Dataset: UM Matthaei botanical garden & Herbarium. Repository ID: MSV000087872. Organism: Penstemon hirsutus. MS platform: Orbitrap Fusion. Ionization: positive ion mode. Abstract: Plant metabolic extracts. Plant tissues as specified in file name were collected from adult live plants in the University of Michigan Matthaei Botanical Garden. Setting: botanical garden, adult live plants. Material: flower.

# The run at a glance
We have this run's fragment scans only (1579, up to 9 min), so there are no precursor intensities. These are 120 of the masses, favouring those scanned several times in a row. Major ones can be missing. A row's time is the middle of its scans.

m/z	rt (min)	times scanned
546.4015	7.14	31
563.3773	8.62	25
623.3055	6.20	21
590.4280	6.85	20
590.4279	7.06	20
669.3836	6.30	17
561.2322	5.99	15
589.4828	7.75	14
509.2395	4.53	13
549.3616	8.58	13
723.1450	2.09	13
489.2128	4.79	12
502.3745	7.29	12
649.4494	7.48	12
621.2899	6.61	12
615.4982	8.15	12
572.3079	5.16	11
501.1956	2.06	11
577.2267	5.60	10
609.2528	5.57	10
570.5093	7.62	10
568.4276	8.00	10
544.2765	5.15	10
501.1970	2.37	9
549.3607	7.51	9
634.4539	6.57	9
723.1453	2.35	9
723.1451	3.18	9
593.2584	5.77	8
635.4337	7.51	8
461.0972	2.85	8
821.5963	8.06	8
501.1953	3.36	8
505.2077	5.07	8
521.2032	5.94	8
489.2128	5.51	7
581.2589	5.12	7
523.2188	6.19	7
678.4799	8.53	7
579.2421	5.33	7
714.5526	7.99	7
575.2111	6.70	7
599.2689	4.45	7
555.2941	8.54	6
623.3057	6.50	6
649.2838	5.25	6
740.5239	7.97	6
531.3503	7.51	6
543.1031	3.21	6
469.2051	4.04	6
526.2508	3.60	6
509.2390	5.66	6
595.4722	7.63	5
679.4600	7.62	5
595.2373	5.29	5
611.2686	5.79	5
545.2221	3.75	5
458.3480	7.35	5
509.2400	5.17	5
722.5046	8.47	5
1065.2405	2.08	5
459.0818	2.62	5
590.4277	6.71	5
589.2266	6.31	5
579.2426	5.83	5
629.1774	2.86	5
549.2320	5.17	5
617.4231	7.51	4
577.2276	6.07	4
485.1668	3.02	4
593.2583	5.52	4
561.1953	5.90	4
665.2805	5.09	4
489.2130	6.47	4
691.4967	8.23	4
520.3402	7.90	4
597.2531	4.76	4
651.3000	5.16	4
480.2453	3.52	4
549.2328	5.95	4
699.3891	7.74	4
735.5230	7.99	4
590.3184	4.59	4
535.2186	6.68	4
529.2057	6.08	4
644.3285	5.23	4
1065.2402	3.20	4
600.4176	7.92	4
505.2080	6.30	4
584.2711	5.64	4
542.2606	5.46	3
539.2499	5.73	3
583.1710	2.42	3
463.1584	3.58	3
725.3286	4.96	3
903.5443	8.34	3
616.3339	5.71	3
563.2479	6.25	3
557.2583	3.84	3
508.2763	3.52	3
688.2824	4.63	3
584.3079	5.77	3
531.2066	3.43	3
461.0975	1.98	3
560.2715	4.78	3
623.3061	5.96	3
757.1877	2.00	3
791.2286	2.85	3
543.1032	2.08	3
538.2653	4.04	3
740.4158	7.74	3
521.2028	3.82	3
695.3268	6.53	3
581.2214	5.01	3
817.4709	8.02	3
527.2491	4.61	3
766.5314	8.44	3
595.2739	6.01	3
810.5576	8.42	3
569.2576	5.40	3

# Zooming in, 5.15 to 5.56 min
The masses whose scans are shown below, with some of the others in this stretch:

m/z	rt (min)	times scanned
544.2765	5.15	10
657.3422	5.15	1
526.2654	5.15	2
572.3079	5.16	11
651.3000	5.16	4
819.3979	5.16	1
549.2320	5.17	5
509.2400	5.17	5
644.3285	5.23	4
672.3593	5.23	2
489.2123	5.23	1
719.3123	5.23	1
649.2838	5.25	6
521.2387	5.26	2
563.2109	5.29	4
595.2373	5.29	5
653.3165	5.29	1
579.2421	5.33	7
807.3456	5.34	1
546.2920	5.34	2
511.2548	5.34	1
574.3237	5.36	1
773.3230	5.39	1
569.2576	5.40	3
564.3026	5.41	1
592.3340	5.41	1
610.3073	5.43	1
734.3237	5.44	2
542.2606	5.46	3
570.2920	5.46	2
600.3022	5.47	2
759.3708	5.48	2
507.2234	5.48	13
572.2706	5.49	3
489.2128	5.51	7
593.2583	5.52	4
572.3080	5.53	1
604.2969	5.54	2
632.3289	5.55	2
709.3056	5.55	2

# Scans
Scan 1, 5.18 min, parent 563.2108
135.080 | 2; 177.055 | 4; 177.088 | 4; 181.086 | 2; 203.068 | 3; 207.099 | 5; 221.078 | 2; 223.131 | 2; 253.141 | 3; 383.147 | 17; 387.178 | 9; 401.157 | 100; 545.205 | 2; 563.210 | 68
Composition C26H36NaO12+; not identified further.
Peaks: 563.210 C26H36NaO12+ (precursor) | 401.157 C20H26NaO7+ | 387.178 C20H28NaO6+ | 383.147 C20H24NaO6+ | 207.099 C10H16NaO3+

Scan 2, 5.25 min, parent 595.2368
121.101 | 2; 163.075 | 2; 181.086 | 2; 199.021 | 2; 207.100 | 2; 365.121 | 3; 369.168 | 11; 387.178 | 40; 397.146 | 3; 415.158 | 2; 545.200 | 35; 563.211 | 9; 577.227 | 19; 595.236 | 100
Ion C27H40NaO13+, likely [M+Na]+ of C27H40O13; structure open.
Peaks: 595.236 C27H40NaO13+ (precursor) | 577.227 C27H38NaO12+ | 563.211 C26H36NaO12+ | 415.158 C17H28NaO10+ | 397.146 C17H26NaO9+ | 387.178 C20H28NaO6+ | 369.168 C20H26NaO5+ | 365.121 C16H22NaO8+ | 207.100 C10H16NaO3+ | 181.086 C10H13O3+ | 163.075 C10H11O2+ | 121.101 C9H13+

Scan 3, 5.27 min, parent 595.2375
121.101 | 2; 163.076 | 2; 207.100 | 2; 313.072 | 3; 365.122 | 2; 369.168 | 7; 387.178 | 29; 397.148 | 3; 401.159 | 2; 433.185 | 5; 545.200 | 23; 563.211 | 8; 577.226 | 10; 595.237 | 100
Ion C27H40NaO13+, likely [M+Na]+ of C27H40O13; structure open.
Peaks: 595.237 C27H40NaO13+ (precursor) | 577.226 C27H38NaO12+ | 563.211 C26H36NaO12+ | 401.159 C20H26NaO7+ | 397.148 C17H26NaO9+ | 387.178 C20H28NaO6+ | 369.168 C20H26NaO5+ | 313.072 C17H13O6+ | 207.100 C10H16NaO3+ | 163.076 C10H11O2+ | 121.101 C9H13+

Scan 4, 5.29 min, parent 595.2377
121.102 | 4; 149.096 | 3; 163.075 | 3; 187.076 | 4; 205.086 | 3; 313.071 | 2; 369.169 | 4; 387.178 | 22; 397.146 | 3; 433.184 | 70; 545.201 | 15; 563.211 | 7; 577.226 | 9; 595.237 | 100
Ion C27H40NaO13+, likely [M+Na]+ of C27H40O13; structure open. A better scan would help confirm this.
Peaks: 595.237 C27H40NaO13+ (precursor) | 577.226 C27H38NaO12+ | 563.211 C26H36NaO12+ | 433.184 C21H30NaO8+ | 397.146 C17H26NaO9+ | 387.178 C20H28NaO6+ | 369.169 C20H26NaO5+ | 187.076 C12H11O2+ | 163.075 C10H11O2+ | 149.096 C10H13O+ | 121.102 C9H13+

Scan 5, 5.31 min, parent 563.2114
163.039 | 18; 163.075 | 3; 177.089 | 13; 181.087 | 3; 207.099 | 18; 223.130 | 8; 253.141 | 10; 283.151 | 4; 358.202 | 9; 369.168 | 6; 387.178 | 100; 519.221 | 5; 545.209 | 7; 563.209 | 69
Best ion formula, uncertain: C26H36NaO12+. A better scan would help confirm this.
Peaks: 563.209 C26H36NaO12+ (precursor) | 519.221 C25H36NaO10+ | 387.178 C20H28NaO6+ | 369.168 C20H26NaO5+ | 253.141 C12H22NaO4+ | 223.130 C11H20NaO3+ | 207.099 C10H16NaO3+ | 177.089 C9H14NaO2+ | 163.039 C9H7O3+

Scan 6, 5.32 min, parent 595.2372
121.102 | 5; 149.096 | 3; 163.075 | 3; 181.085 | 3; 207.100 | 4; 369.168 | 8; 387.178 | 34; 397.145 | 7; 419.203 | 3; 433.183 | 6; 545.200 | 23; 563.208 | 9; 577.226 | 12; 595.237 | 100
Ion C27H40NaO13+, likely [M+Na]+ of C27H40O13; structure open.
Peaks: 595.237 C27H40NaO13+ (precursor) | 577.226 C27H38NaO12+ | 563.208 C26H36NaO12+ | 433.183 C21H30NaO8+ | 419.203 C21H32NaO7+ | 387.178 C20H28NaO6+ | 369.168 C20H26NaO5+ | 207.100 C10H16NaO3+ | 181.085 C10H13O3+ | 163.075 C10H11O2+ | 149.096 C10H13O+ | 121.102 C9H13+

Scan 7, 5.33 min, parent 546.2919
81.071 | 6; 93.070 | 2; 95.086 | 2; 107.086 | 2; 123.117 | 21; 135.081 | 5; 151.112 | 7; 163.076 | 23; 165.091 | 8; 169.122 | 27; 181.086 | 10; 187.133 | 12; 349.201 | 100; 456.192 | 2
Ion C26H44NO11+, likely [M+NH4]+ of C26H40O11; structure open. Class: Prenol lipids.
Peaks: 349.201 C20H29O5+ | 187.133 C10H19O3+ | 181.086 C10H13O3+ | 169.122 C10H17O2+ | 165.091 C10H13O2+ | 163.076 C10H11O2+ | 151.112 C10H15O+ | 135.081 C9H11O+ | 123.117 C9H15+ | 81.071 C6H9+

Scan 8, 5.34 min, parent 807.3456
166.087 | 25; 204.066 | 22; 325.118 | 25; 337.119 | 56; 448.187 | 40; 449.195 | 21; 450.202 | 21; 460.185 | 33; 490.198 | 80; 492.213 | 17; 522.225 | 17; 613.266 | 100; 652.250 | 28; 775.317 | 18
Ion C41H51N4O13+, likely [M+H]+ of C41H50N4O13; structure open. Class: Tetrapyrroles and derivatives.
Candidates for C41H50N4O13 [M+H]+, with the chance of each: C=CC1=C(C)C(Cc2[nH]c(C3c4[nH]c(Cc5[nH]c(C=O)c(C)c5CCOC5OC(CO)C(O)C(O)C5O)c(C)c4C(=O)C3C(=O)OC)c(CCC(=O)O)c2C)NC1=O (48%) | not listed (52%)
Peaks: 775.317 C40H47N4O12+ | 652.250 C33H38N3O11+ | 522.225 C28H32N3O7+ | 492.213 C27H30N3O6+ | 490.198 C27H28N3O6+ | 460.185 C23H28N2O8+• | 450.202 C25H28N3O5+ | 448.187 C25H26N3O5+ | 337.119 C19H17N2O4+ | 325.118 C18H17N2O4+ | 204.066 C11H10NO3+ | 166.087 C9H12NO2+

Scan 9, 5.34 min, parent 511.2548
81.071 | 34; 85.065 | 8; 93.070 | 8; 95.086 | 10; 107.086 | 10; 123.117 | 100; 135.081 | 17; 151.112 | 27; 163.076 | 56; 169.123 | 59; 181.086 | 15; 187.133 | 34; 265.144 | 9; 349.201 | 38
Appears at about the same time as scan 7, and the two masses fit one molecule, C26H40O11, as [M+NH4]+ there and [M+H-H2O]+ here. So this ion is probably C26H39O10+.
Peaks: 349.201 C20H29O5+ | 265.144 C15H21O4+ | 187.133 C10H19O3+ | 181.086 C10H13O3+ | 169.123 C10H17O2+ | 163.076 C10H11O2+ | 151.112 C10H15O+ | 135.081 C9H11O+ | 123.117 C9H15+ | 107.086 C8H11+ | 95.086 C7H11+ | 93.070 C7H9+ | 85.065 C5H9O+ | 81.071 C6H9+

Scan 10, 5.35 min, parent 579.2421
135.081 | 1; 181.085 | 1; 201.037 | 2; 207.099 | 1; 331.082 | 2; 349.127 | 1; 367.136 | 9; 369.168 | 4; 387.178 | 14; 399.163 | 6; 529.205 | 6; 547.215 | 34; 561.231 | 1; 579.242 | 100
Best ion formula, uncertain: C27H40NaO12+.
Peaks: 579.242 C27H40NaO12+ (precursor) | 547.215 C26H36NaO11+ | 399.163 C17H28NaO9+ | 387.178 C20H28NaO6+ | 369.168 C20H26NaO5+ | 367.136 C16H24NaO8+ | 207.099 C10H16NaO3+ | 201.037 C6H10NaO6+

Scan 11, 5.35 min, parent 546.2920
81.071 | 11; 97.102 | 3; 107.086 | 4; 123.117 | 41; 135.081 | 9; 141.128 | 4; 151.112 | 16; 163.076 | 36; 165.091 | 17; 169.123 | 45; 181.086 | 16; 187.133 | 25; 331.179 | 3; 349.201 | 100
Ion C26H44NO11+, likely [M+NH4]+ of C26H40O11; structure open. Class: Prenol lipids.
Peaks: 349.201 C20H29O5+ | 187.133 C10H19O3+ | 181.086 C10H13O3+ | 169.123 C10H17O2+ | 165.091 C10H13O2+ | 163.076 C10H11O2+ | 151.112 C10H15O+ | 135.081 C9H11O+ | 123.117 C9H15+ | 81.071 C6H9+

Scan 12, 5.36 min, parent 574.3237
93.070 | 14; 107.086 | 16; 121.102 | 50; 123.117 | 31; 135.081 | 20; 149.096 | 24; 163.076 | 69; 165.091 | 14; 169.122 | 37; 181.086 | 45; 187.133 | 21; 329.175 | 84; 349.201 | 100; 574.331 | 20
Ion C28H48NO11+, likely [M+NH4]+ of C28H44O11; structure open. A better scan would help confirm this.
Peaks: 349.201 C20H29O5+ | 187.133 C10H19O3+ | 181.086 C10H13O3+ | 169.122 C10H17O2+ | 165.091 C10H13O2+ | 163.076 C10H11O2+ | 149.096 C10H13O+ | 135.081 C9H11O+ | 123.117 C9H15+ | 121.102 C9H13+ | 107.086 C8H11+ | 93.070 C7H9+

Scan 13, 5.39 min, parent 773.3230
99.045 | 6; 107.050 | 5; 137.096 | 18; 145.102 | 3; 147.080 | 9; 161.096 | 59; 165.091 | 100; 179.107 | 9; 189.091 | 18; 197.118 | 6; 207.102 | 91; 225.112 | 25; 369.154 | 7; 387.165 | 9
Best ion formula, uncertain: C36H53O18+.
Peaks: 387.165 C18H27O9+ | 369.154 C18H25O8+ | 225.112 C12H17O4+ | 207.102 C12H15O3+ | 197.118 C11H17O3+ | 189.091 C12H13O2+ | 179.107 C11H15O2+ | 165.091 C10H13O2+ | 161.096 C11H13O+ | 147.080 C10H11O+ | 137.096 C9H13O+ | 107.050 C7H7O+ | 99.045 C5H7O2+

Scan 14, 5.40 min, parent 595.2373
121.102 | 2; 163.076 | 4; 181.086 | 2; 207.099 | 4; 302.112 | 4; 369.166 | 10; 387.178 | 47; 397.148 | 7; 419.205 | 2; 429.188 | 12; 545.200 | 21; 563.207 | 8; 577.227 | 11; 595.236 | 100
Ion C27H40NaO13+, likely [M+Na]+ of C27H40O13; structure open.
Peaks: 595.236 C27H40NaO13+ (precursor) | 577.227 C27H38NaO12+ | 429.188 C22H30NaO7+ | 419.205 C21H32NaO7+ | 397.148 C17H26NaO9+ | 387.178 C20H28NaO6+ | 207.099 C10H16NaO3+ | 181.086 C10H13O3+ | 163.076 C10H11O2+ | 121.102 C9H13+

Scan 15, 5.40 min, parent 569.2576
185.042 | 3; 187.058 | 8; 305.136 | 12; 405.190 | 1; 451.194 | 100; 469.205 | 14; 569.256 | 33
Best ion formula, uncertain: C26H42NaO12+. A better scan would help confirm this.
Peaks: 569.256 C26H42NaO12+ (precursor) | 469.205 C21H34NaO10+ | 451.194 C21H32NaO9+ | 305.136 C15H22NaO5+ | 187.058 C6H12NaO5+

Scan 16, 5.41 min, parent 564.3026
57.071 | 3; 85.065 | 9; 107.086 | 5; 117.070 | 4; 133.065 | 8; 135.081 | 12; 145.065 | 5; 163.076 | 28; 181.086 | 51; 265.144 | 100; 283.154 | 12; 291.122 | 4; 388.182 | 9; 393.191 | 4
Small ions: 135.081 C9H11O+, 85.065 C5H9O+. No confident formula. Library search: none.

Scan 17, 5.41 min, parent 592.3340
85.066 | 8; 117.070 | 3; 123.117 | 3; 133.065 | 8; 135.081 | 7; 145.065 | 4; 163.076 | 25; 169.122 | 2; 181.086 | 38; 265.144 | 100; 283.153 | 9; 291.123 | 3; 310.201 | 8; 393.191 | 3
Small ions: 135.081 C9H11O+, 85.066 C5H9O+. Ranked ion formulas (unconfirmed): C28H50NO12+, score 0.45. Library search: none.

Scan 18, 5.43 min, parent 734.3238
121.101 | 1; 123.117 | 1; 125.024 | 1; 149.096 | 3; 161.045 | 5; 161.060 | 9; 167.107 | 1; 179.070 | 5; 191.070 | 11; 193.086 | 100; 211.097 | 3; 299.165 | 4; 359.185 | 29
Ion C33H52NO17+, likely [M+NH4]+ of C33H48O17; structure open. Class: Prenol lipids.
Candidates for C33H48O17 [M+NH4]+, with the chance of each: C=CC(C)(CCC=C(C)C(=O)OC1CC2C(C(=O)OC)=COC(OC3OC(CO)C(O)C(=O)C3O)C2C1C)OC1OC(CO)C(O)C(O)C1O (in silico) (17%) | not listed (83%)
Peaks: 359.185 C21H27O5+ | 193.086 C11H13O3+ | 191.070 C11H11O3+ | 179.070 C10H11O3+ | 161.060 C10H9O2+ | 161.045 C6H9O5+

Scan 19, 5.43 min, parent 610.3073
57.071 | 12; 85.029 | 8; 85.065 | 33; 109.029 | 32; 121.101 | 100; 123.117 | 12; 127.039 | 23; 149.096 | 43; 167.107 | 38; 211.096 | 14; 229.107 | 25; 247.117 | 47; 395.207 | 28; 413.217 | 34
Best ion formula, uncertain: C27H48NO14+.
Peaks: 413.217 C21H33O8+ | 247.117 C11H19O6+ | 229.107 C11H17O5+ | 211.096 C11H15O4+ | 167.107 C10H15O2+ | 149.096 C10H13O+ | 127.039 C6H7O3+ | 123.117 C9H15+ | 121.101 C9H13+ | 109.029 C6H5O2+ | 85.065 C5H9O+ | 85.029 C4H5O2+ | 57.071 C4H9+

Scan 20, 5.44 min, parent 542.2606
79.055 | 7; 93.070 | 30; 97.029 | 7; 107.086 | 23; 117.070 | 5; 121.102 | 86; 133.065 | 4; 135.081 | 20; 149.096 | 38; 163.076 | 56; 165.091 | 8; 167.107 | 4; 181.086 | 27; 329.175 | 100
Ion C26H40NO11+, likely [M+NH4]+ of C26H36O11; structure open. Class: Prenol lipids.
Peaks: 329.175 C20H25O4+ | 181.086 C10H13O3+ | 167.107 C10H15O2+ | 165.091 C10H13O2+ | 163.076 C10H11O2+ | 149.096 C10H13O+ | 135.081 C9H11O+ | 133.065 C9H9O+ | 121.102 C9H13+ | 117.070 C9H9+ | 107.086 C8H11+ | 97.029 C5H5O2+ | 93.070 C7H9+ | 79.055 C6H7+

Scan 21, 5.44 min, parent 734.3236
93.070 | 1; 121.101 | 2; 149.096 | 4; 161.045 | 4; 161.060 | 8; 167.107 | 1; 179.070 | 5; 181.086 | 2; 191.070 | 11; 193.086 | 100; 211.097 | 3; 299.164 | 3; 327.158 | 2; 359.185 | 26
Ion C33H52NO17+, likely [M+NH4]+ of C33H48O17; structure open.
Candidates for C33H48O17 [M+NH4]+, with the chance of each: C=CC(C)(CCC=C(C)C(=O)OC1CC2C(C(=O)OC)=COC(OC3OC(CO)C(O)C(=O)C3O)C2C1C)OC1OC(CO)C(O)C(O)C1O (in silico) (17%) | not listed (83%)
Peaks: 359.185 C21H27O5+ | 193.086 C11H13O3+ | 191.070 C11H11O3+ | 179.070 C10H11O3+ | 161.060 C10H9O2+

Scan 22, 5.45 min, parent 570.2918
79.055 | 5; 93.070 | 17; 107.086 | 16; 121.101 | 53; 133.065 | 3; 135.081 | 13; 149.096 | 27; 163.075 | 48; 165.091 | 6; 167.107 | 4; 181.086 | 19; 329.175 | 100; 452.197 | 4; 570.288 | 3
Best ion formula, uncertain: C26H45NNaO11+. This ion alone may not settle the call.
Peaks: 570.288 C26H45NNaO11+ (precursor) | 181.086 C10H13O3+ | 165.091 C10H13O2+ | 163.075 C10H11O2+ | 149.096 C10H13O+ | 135.081 C9H11O+ | 121.101 C9H13+ | 107.086 C8H11+ | 93.070 C7H9+ | 79.055 C6H7+

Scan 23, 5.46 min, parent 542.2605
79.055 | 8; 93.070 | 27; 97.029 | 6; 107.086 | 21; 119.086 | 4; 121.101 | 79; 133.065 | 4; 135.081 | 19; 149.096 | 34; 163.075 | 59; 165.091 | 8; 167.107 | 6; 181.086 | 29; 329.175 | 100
Ion C26H40NO11+, likely [M+NH4]+ of C26H36O11; structure open. Class: Prenol lipids.
Peaks: 329.175 C20H25O4+ | 181.086 C10H13O3+ | 167.107 C10H15O2+ | 165.091 C10H13O2+ | 163.075 C10H11O2+ | 149.096 C10H13O+ | 135.081 C9H11O+ | 121.101 C9H13+ | 107.086 C8H11+ | 97.029 C5H5O2+ | 93.070 C7H9+ | 79.055 C6H7+

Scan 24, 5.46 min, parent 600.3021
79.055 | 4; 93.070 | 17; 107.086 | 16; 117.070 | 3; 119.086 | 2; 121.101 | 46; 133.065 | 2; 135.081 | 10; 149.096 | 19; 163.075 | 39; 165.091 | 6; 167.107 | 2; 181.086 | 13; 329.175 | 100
Ion C29H46NO12+, likely [M+NH4]+ of C29H42O12; structure open. Class: Prenol lipids.
Peaks: 329.175 C20H25O4+ | 181.086 C10H13O3+ | 165.091 C10H13O2+ | 163.075 C10H11O2+ | 149.096 C10H13O+ | 135.081 C9H11O+ | 121.101 C9H13+ | 107.086 C8H11+ | 93.070 C7H9+ | 79.055 C6H7+

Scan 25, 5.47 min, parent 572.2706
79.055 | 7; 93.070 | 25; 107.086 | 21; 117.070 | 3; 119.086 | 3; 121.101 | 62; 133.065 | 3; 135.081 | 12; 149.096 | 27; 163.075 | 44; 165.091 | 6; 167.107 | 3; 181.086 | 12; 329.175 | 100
Ion C27H42NO12+, likely [M+NH4]+ of C27H38O12; structure open. Class: Prenol lipids.
Peaks: 329.175 C20H25O4+ | 181.086 C10H13O3+ | 165.091 C10H13O2+ | 163.075 C10H11O2+ | 149.096 C10H13O+ | 135.081 C9H11O+ | 121.101 C9H13+ | 107.086 C8H11+ | 93.070 C7H9+ | 79.055 C6H7+

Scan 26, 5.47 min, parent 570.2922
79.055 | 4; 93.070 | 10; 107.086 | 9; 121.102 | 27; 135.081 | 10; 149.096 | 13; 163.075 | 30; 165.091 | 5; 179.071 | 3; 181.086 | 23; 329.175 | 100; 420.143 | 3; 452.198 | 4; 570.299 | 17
Formula only (level 4): ion C28H44NO11+; adduct uncertain.
Peaks: 329.175 C20H25O4+ | 181.086 C10H13O3+ | 165.091 C10H13O2+ | 163.075 C10H11O2+ | 149.096 C10H13O+ | 135.081 C9H11O+ | 121.102 C9H13+ | 107.086 C8H11+ | 93.070 C7H9+

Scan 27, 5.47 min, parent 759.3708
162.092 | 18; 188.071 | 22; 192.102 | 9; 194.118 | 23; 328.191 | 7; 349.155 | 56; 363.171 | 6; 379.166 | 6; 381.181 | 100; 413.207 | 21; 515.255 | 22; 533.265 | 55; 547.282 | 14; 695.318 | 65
Ranked ion formulas (unconfirmed): C39H55N2O13+, score 0.08. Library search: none.

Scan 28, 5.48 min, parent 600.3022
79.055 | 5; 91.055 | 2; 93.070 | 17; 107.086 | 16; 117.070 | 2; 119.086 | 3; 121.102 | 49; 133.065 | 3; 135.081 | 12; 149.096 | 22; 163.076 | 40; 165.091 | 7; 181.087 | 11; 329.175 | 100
Ion C29H46NO12+, likely [M+NH4]+ of C29H42O12; structure open. Class: Prenol lipids.
Peaks: 329.175 C20H25O4+ | 181.087 C10H13O3+ | 165.091 C10H13O2+ | 163.076 C10H11O2+ | 149.096 C10H13O+ | 135.081 C9H11O+ | 121.102 C9H13+ | 107.086 C8H11+ | 93.070 C7H9+ | 79.055 C6H7+

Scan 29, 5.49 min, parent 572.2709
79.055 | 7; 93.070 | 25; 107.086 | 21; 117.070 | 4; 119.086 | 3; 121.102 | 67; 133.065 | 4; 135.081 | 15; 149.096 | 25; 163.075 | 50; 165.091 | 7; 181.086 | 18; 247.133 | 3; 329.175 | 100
Ion C27H42NO12+, likely [M+NH4]+ of C27H38O12; structure open.
Peaks: 329.175 C20H25O4+ | 181.086 C10H13O3+ | 165.091 C10H13O2+ | 163.075 C10H11O2+ | 149.096 C10H13O+ | 135.081 C9H11O+ | 121.102 C9H13+ | 117.070 C9H9+ | 107.086 C8H11+ | 93.070 C7H9+ | 79.055 C6H7+

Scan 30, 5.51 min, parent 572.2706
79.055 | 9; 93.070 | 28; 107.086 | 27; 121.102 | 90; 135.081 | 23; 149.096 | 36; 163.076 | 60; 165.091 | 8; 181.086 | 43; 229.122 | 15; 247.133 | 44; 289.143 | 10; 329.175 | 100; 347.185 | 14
Ion C27H42NO12+, likely [M+NH4]+ of C27H38O12; structure open.
Peaks: 347.185 C20H27O5+ | 329.175 C20H25O4+ | 289.143 C17H21O4+ | 247.133 C15H19O3+ | 229.122 C15H17O2+ | 181.086 C10H13O3+ | 165.091 C10H13O2+ | 163.076 C10H11O2+ | 149.096 C10H13O+ | 135.081 C9H11O+ | 121.102 C9H13+ | 107.086 C8H11+ | 93.070 C7H9+ | 79.055 C6H7+

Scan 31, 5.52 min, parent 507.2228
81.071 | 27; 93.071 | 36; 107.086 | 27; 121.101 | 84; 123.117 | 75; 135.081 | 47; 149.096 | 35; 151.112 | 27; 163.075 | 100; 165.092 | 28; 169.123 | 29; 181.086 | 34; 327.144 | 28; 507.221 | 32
Best ion formula, uncertain: C26H35O10+.
Peaks: 507.221 C26H35O10+ (precursor) | 327.144 C16H23O7+ | 181.086 C10H13O3+ | 169.123 C10H17O2+ | 165.092 C10H13O2+ | 163.075 C10H11O2+ | 151.112 C10H15O+ | 149.096 C10H13O+ | 135.081 C9H11O+ | 123.117 C9H15+ | 121.101 C9H13+ | 107.086 C8H11+ | 93.071 C7H9+ | 81.071 C6H9+

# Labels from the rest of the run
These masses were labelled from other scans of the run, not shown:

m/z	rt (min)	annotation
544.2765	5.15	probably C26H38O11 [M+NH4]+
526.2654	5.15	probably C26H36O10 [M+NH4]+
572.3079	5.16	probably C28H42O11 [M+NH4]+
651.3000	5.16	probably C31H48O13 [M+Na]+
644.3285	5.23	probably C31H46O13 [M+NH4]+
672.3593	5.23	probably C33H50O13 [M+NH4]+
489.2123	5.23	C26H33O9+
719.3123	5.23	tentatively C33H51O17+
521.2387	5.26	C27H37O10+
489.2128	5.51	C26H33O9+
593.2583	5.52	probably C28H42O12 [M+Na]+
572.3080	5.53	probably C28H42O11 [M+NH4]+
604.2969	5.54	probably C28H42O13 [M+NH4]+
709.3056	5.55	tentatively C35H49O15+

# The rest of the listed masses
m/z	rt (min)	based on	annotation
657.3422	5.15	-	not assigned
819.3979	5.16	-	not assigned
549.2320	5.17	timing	probably [M+Na]+ of the molecule that gives 544.2765 (C26H38O11)
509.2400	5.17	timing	probably [M+H-H2O]+ of the molecule that gives 544.2765 (C26H38O11)
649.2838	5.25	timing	probably [M+Na]+ of the molecule that gives 644.3285 (C31H46O13)
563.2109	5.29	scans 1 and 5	C26H36NaO12+
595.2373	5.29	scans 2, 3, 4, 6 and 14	probably C27H40O13 [M+Na]+
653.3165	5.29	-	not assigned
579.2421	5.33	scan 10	tentatively C27H40NaO12+
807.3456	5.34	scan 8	probably C41H50N4O13 [M+H]+
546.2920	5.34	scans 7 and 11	probably C26H40O11 [M+NH4]+
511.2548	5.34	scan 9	tentatively C26H39O10+
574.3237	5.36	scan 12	probably C28H44O11 [M+NH4]+
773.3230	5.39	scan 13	tentatively C36H53O18+
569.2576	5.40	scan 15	tentatively C26H42NaO12+
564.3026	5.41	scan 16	not assigned
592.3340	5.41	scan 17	not assigned
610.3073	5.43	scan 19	tentatively C27H48NO14+
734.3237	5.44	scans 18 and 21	probably C33H48O17 [M+NH4]+
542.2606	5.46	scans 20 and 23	probably C26H36O11 [M+NH4]+
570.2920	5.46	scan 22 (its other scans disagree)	tentatively C26H45NNaO11+
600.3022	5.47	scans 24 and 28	probably C29H42O12 [M+NH4]+
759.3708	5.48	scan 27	not assigned
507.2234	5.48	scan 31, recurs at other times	tentatively C26H35O10+ (perhaps background, or a peak's tail)
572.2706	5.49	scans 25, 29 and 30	probably C27H38O12 [M+NH4]+
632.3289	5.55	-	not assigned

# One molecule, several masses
- At 5.15 min, 3 masses probably come from one molecule, C26H38O11: 544.2765 [M+NH4]+, 549.2320 [M+Na]+ and 509.2400 [M+H-H2O]+.
- At 5.23 min, 2 masses probably come from one molecule, C31H46O13: 644.3285 [M+NH4]+ and 649.2838 [M+Na]+.